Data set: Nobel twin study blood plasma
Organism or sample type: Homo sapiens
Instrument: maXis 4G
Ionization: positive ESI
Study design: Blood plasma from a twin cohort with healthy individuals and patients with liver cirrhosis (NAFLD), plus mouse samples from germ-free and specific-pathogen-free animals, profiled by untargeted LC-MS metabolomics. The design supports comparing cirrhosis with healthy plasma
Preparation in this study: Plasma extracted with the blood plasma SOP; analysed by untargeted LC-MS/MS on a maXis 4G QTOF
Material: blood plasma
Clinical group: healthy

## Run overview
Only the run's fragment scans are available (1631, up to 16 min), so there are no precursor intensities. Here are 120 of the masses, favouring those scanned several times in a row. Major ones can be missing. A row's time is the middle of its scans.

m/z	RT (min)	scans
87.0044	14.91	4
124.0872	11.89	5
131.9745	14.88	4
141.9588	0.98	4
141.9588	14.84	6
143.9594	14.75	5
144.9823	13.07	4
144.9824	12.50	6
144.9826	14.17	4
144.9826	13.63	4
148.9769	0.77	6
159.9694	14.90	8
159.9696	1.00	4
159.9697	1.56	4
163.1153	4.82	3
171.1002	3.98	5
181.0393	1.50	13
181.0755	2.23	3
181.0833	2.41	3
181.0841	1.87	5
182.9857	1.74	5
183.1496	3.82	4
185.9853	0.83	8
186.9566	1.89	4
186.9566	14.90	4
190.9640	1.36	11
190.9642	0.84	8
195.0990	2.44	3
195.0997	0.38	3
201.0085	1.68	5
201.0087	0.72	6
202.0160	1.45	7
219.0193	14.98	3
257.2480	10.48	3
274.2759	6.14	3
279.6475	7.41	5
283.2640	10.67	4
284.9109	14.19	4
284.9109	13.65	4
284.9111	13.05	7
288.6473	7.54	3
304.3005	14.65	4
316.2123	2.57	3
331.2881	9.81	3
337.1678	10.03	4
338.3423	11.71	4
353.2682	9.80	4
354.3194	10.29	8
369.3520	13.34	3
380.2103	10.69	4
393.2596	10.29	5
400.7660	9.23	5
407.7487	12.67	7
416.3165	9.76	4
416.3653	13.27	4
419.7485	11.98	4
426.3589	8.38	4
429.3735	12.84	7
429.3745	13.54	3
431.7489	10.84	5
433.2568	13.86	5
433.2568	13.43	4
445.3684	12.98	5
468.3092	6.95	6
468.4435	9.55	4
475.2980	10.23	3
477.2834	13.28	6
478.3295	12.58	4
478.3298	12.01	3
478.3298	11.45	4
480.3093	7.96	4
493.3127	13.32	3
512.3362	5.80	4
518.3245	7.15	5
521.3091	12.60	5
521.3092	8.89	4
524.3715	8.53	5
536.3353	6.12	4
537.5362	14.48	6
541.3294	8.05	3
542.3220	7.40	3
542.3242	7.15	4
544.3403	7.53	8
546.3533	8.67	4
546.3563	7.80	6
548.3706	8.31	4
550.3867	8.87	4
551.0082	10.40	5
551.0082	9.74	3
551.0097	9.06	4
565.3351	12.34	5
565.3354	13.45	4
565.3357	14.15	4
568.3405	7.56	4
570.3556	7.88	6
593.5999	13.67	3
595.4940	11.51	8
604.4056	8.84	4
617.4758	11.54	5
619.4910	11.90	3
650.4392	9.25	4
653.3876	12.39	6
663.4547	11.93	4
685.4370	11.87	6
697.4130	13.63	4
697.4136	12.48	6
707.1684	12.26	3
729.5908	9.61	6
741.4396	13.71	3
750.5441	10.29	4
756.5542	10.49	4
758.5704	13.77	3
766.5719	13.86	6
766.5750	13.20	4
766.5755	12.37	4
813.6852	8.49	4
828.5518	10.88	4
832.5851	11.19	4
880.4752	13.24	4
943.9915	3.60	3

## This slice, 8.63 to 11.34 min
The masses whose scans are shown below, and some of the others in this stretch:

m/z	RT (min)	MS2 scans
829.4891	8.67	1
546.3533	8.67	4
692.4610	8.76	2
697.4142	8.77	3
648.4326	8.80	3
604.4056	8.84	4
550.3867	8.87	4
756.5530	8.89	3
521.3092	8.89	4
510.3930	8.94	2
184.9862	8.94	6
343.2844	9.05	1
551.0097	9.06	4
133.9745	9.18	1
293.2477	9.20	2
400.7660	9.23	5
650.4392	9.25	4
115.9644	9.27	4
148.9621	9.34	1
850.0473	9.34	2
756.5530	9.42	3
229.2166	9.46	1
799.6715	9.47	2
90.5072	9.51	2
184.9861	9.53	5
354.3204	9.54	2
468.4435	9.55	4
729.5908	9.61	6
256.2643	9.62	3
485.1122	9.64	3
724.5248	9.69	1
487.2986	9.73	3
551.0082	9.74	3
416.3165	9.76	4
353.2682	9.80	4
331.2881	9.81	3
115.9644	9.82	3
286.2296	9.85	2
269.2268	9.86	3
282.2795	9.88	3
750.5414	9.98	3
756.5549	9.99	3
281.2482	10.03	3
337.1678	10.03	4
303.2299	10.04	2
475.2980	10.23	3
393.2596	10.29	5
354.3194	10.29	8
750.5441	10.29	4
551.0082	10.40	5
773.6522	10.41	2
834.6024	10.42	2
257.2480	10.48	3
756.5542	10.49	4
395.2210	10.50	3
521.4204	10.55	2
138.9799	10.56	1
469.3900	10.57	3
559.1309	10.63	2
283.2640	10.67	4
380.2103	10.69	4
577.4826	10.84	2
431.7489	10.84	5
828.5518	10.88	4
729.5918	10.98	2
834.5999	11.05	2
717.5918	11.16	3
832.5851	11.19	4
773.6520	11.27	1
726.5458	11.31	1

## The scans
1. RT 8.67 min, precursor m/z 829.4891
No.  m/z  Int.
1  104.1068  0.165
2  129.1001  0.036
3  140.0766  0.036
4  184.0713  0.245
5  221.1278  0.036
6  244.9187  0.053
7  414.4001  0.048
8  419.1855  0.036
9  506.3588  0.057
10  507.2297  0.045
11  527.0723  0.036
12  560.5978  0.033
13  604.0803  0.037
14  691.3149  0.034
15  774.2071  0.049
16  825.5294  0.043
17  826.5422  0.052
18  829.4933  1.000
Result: No annotation.

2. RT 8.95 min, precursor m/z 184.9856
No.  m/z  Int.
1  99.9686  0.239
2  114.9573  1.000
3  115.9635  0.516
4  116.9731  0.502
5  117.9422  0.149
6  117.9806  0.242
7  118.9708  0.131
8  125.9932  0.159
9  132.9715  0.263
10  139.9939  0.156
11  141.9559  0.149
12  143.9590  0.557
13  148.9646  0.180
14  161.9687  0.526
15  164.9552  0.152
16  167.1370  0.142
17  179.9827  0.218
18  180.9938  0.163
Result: Reads as inorganic or metal-containing ion. Confidence 0.65.

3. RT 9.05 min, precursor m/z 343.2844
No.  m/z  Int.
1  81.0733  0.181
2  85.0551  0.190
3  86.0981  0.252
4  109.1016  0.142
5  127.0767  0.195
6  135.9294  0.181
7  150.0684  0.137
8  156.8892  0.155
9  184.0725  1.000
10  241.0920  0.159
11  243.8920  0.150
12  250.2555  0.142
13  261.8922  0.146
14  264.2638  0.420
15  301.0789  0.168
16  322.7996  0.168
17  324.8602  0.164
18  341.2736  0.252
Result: No confident match or formula.

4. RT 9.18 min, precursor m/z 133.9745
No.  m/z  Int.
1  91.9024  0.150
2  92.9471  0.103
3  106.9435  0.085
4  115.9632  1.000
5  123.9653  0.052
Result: Reads as inorganic or metal-containing ion. Confidence 0.65.

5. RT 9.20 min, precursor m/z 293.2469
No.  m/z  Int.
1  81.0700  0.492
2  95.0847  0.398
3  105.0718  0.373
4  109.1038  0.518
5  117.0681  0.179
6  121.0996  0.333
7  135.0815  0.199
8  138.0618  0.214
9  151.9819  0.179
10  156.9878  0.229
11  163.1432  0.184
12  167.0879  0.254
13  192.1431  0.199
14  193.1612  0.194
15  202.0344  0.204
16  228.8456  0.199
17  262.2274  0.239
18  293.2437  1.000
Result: Unassigned.

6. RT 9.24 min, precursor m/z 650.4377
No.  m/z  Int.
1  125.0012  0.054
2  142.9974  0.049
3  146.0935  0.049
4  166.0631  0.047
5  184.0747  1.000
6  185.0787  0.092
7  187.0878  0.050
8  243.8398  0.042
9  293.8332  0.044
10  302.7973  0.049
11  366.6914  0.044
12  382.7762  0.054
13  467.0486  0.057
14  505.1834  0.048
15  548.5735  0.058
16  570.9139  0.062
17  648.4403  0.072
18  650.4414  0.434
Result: Likely the lipid PC 25:1;O (C33H64NO9P, [M+H]+). Confidence 0.75.
Annotated peaks:
  650.4414: C33H65NO9P+ precursor
  184.0747: C12H10NO+
  166.0631: C5H13NO3P+
  142.9974: C5H3O5+

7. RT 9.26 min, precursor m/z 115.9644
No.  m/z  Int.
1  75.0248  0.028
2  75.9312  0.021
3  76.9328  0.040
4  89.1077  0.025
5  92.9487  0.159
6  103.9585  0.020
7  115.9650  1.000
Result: Reads as inorganic or metal-containing ion. Confidence 0.80.

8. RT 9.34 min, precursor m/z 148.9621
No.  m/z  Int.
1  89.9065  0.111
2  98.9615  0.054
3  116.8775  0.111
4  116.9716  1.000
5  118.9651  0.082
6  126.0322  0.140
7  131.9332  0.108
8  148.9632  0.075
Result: Reads as inorganic or metal-containing ion. Confidence 0.65.

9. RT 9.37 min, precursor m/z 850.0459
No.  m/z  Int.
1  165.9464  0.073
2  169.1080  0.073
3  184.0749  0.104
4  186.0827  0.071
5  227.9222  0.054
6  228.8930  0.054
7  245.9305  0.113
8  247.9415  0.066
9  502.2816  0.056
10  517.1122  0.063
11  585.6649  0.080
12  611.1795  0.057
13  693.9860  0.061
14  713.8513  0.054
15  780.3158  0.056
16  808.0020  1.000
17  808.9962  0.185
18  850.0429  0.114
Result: Mass differences fit C3H6 to 808.0020.

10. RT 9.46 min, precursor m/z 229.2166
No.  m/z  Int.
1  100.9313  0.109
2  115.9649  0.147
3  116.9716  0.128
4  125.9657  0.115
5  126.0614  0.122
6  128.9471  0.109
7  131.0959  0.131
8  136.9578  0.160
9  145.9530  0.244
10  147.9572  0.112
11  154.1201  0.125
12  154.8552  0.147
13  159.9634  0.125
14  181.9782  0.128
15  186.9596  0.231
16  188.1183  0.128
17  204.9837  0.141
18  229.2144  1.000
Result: Unassigned.

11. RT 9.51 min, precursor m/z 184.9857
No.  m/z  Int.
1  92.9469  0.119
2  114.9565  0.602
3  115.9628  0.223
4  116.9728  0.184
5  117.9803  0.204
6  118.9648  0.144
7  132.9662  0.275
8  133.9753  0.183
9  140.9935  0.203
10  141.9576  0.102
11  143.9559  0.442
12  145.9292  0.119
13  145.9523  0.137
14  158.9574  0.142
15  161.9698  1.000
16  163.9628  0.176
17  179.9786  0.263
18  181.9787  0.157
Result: Reads as inorganic or metal-containing ion. Confidence 0.80.

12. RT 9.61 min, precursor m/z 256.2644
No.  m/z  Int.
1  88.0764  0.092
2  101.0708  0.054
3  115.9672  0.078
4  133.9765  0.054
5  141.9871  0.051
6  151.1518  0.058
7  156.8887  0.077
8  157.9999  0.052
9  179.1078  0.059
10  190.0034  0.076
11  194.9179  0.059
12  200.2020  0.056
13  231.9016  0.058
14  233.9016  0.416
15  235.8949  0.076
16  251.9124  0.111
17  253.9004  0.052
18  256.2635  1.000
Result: Ion formula probably C16H34NO+. A better scan would help confirm this.

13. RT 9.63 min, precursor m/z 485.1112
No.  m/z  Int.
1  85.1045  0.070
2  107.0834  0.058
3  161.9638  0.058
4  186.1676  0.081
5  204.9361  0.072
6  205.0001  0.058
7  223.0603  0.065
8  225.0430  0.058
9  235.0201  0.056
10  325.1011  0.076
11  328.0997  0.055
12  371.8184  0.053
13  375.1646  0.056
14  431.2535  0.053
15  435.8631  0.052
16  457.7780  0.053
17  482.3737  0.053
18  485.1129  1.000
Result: Composition C23H21F3N2NaO3S+; not identified further. Another ion of the same compound would help confirm this.

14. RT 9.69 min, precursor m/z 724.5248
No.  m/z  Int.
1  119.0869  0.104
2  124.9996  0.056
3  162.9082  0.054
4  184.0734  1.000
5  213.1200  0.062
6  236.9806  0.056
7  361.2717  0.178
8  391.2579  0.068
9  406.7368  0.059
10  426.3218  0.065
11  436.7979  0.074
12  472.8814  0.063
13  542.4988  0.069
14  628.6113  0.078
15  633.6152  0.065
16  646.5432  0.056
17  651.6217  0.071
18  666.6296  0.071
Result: Ion formula probably C41H75NO7P+. Confidence 0.58.
Annotated peaks:
  361.2717: C23H37O3+
  184.0734: C5H15NO4P+
  124.9996: C2H6O4P+

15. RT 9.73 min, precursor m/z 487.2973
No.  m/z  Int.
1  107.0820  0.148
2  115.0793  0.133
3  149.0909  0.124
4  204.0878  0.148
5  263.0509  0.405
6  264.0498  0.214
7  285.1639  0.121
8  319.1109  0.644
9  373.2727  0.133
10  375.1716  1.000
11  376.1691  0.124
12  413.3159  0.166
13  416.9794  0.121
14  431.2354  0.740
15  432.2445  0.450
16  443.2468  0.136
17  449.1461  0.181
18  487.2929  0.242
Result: Ion formula probably C29H44O4P+.

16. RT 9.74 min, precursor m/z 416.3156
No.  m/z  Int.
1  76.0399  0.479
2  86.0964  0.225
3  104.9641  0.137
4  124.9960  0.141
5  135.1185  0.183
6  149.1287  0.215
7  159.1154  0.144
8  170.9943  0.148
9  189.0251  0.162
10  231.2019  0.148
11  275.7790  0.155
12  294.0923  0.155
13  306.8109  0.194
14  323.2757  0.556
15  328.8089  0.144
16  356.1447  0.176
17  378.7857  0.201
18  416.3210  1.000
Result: Not annotated.

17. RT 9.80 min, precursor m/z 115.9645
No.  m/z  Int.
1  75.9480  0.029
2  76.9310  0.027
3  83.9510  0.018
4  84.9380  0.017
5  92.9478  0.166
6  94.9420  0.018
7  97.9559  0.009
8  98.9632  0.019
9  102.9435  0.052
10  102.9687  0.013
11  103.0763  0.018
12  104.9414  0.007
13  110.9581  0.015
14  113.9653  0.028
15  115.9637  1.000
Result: Reads as inorganic or metal-containing ion. Confidence 0.80.

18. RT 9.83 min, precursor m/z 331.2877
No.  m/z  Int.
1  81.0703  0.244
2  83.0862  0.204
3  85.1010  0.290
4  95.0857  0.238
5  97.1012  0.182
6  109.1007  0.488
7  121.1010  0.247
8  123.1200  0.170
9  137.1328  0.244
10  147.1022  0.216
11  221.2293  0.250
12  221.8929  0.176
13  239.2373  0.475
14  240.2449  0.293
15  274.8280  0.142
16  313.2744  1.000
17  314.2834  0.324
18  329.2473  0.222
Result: No confident match or formula.

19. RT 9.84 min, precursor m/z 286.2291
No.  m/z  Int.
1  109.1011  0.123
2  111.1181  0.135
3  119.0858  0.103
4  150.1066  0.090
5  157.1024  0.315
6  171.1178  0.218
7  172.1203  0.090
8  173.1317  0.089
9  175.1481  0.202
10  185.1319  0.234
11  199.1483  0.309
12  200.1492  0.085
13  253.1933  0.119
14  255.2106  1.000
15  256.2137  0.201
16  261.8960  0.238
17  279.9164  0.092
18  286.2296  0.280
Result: No annotation.

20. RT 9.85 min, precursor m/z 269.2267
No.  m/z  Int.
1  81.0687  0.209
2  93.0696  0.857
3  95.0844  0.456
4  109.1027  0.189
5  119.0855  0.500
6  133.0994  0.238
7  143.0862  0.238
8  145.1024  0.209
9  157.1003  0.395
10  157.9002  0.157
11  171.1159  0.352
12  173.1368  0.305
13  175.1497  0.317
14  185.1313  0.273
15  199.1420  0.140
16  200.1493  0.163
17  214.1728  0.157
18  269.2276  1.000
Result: Ion formula probably C20H29+.

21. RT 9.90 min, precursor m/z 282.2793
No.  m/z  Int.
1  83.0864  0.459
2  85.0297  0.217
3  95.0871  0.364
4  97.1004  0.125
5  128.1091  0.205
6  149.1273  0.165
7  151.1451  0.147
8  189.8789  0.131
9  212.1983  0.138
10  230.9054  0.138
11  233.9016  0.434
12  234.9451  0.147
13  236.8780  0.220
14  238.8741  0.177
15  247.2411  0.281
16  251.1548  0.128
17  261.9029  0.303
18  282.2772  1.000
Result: Mass differences fit H2O + NH3 to 247.2411.

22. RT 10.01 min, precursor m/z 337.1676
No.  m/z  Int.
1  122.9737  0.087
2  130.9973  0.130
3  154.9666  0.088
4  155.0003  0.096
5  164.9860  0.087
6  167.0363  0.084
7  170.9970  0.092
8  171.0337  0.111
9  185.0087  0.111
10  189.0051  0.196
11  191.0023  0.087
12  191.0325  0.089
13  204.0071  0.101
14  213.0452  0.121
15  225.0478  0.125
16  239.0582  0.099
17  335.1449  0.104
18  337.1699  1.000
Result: Reads as metal adduct ion. A better scan would help confirm this. Confidence 0.86.

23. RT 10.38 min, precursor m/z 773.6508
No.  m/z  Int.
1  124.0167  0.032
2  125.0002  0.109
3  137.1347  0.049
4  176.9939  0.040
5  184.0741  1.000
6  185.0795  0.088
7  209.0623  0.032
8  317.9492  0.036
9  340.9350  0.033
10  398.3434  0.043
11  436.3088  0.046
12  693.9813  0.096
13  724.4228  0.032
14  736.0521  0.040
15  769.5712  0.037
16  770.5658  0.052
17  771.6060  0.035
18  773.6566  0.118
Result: sphingomyelin; SM 39:1;O2; C44H89N2O6P; [M+H]+.
Annotated peaks:
  773.6566: C44H90N2O6P+ precursor
  398.3434: C27H44NO+
  184.0741: C5H15NO4P+
  176.9939: C5H6O5P+
  125.0002: C2H6O4P+

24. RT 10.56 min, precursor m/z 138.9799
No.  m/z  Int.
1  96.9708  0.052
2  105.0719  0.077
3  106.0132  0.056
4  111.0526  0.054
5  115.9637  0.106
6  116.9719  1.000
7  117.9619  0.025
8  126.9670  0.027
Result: Reads as inorganic or metal-containing ion. Confidence 0.80.

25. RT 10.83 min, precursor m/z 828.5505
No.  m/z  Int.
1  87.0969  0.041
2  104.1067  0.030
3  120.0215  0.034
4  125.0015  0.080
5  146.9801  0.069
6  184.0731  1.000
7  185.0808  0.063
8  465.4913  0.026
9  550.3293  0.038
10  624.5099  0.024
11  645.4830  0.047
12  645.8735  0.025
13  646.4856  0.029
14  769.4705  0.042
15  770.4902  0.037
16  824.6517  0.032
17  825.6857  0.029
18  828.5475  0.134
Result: Ion C48H79NO8P+, likely [M+H]+ of C48H78NO8P; structure open. Confidence 0.91.
Annotated peaks:
  828.5475: C48H79NO8P+ precursor
  645.4830: C36H70O7P+
  185.0808: C9H13O4+
  184.0731: C5H15NO4P+

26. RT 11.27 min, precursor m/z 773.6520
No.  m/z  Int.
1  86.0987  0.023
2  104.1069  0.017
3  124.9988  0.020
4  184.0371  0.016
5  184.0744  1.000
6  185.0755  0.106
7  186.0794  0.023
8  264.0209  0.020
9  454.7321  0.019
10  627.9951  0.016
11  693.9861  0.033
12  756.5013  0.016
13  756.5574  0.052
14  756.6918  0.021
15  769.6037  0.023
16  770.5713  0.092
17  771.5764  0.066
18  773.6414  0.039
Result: Level 3: SM 39:1;O2 | C44H89N2O6P | [M+H]+.

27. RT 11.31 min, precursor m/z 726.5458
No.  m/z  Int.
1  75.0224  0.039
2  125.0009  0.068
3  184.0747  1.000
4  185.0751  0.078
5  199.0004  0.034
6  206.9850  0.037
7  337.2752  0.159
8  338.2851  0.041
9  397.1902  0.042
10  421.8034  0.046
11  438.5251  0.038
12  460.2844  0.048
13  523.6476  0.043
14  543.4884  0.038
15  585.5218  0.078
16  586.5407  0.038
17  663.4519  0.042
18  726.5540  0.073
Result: Ion formula probably C41H77NO7P+. Confidence 0.58.
Annotated peaks:
  585.5218: C39H69O3+
  460.2844: C23H43NO6P+
  338.2851: C24H36N+
  337.2752: C21H37O3+
  184.0747: C12H10NO+

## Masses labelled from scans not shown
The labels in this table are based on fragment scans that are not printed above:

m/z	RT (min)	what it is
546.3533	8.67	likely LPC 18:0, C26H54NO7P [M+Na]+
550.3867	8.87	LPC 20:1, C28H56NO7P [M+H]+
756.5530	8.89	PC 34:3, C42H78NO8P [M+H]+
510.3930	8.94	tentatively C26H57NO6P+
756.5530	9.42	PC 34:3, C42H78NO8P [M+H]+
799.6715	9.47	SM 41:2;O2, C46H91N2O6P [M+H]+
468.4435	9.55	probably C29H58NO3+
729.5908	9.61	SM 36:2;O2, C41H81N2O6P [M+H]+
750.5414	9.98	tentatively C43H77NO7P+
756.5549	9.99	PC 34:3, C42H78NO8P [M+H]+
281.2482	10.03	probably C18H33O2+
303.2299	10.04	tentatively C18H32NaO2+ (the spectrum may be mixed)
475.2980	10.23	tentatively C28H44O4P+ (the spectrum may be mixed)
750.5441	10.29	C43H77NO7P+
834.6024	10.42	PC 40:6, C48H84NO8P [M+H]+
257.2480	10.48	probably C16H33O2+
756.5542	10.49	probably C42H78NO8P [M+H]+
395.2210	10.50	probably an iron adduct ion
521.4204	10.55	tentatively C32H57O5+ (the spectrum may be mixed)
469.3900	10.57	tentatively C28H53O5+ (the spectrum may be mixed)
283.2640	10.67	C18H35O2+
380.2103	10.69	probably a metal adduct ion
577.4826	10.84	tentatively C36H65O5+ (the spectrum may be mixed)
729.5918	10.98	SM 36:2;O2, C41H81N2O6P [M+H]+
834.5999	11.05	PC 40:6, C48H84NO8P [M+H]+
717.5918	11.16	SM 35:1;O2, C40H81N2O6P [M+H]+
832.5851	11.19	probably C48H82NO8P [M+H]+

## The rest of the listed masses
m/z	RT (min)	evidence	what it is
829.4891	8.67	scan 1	no label
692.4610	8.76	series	likely a PEG-type polymer or detergent, in a series 44.026 Da apart in neutral mass
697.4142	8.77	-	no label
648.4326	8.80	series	likely a PEG-type polymer or detergent, in a series 44.026 Da apart in neutral mass
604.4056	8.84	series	likely a PEG-type polymer or detergent, in a series 44.026 Da apart in neutral mass
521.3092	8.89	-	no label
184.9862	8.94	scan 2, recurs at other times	probably an inorganic or metal-containing ion (perhaps background, or a peak's tail)
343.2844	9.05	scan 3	no label
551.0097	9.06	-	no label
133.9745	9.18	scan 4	probably an inorganic or metal-containing ion
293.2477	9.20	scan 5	no label
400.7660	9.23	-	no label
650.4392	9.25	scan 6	likely PC 25:1;O, C33H64NO9P [M+H]+
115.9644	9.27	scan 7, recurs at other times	probably an inorganic or metal-containing ion (perhaps background, or a peak's tail)
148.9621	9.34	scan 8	probably an inorganic or metal-containing ion
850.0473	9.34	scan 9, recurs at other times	no label (perhaps background, or a peak's tail)
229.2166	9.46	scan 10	no label
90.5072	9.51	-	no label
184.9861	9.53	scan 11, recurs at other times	probably an inorganic or metal-containing ion (perhaps background, or a peak's tail)
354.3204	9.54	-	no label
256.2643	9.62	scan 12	tentatively C16H34NO+
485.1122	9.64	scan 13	probably C23H21F3N2NaO3S+
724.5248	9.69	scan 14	tentatively C41H75NO7P+
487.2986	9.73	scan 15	tentatively C29H44O4P+
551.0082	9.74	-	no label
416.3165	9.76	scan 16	no label
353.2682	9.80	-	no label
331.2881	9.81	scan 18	no label
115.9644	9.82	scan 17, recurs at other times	probably an inorganic or metal-containing ion (perhaps background, or a peak's tail)
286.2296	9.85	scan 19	no label
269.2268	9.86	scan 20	tentatively C20H29+
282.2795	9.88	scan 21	no label
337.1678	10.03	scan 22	probably a metal adduct ion
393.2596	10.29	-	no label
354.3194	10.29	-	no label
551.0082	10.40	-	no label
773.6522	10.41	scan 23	SM 39:1;O2, C44H89N2O6P [M+H]+
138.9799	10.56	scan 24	probably an inorganic or metal-containing ion
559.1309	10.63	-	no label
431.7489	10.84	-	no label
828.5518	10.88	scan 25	probably C48H78NO8P [M+H]+
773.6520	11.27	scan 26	SM 39:1;O2, C44H89N2O6P [M+H]+
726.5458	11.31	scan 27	tentatively C41H77NO7P+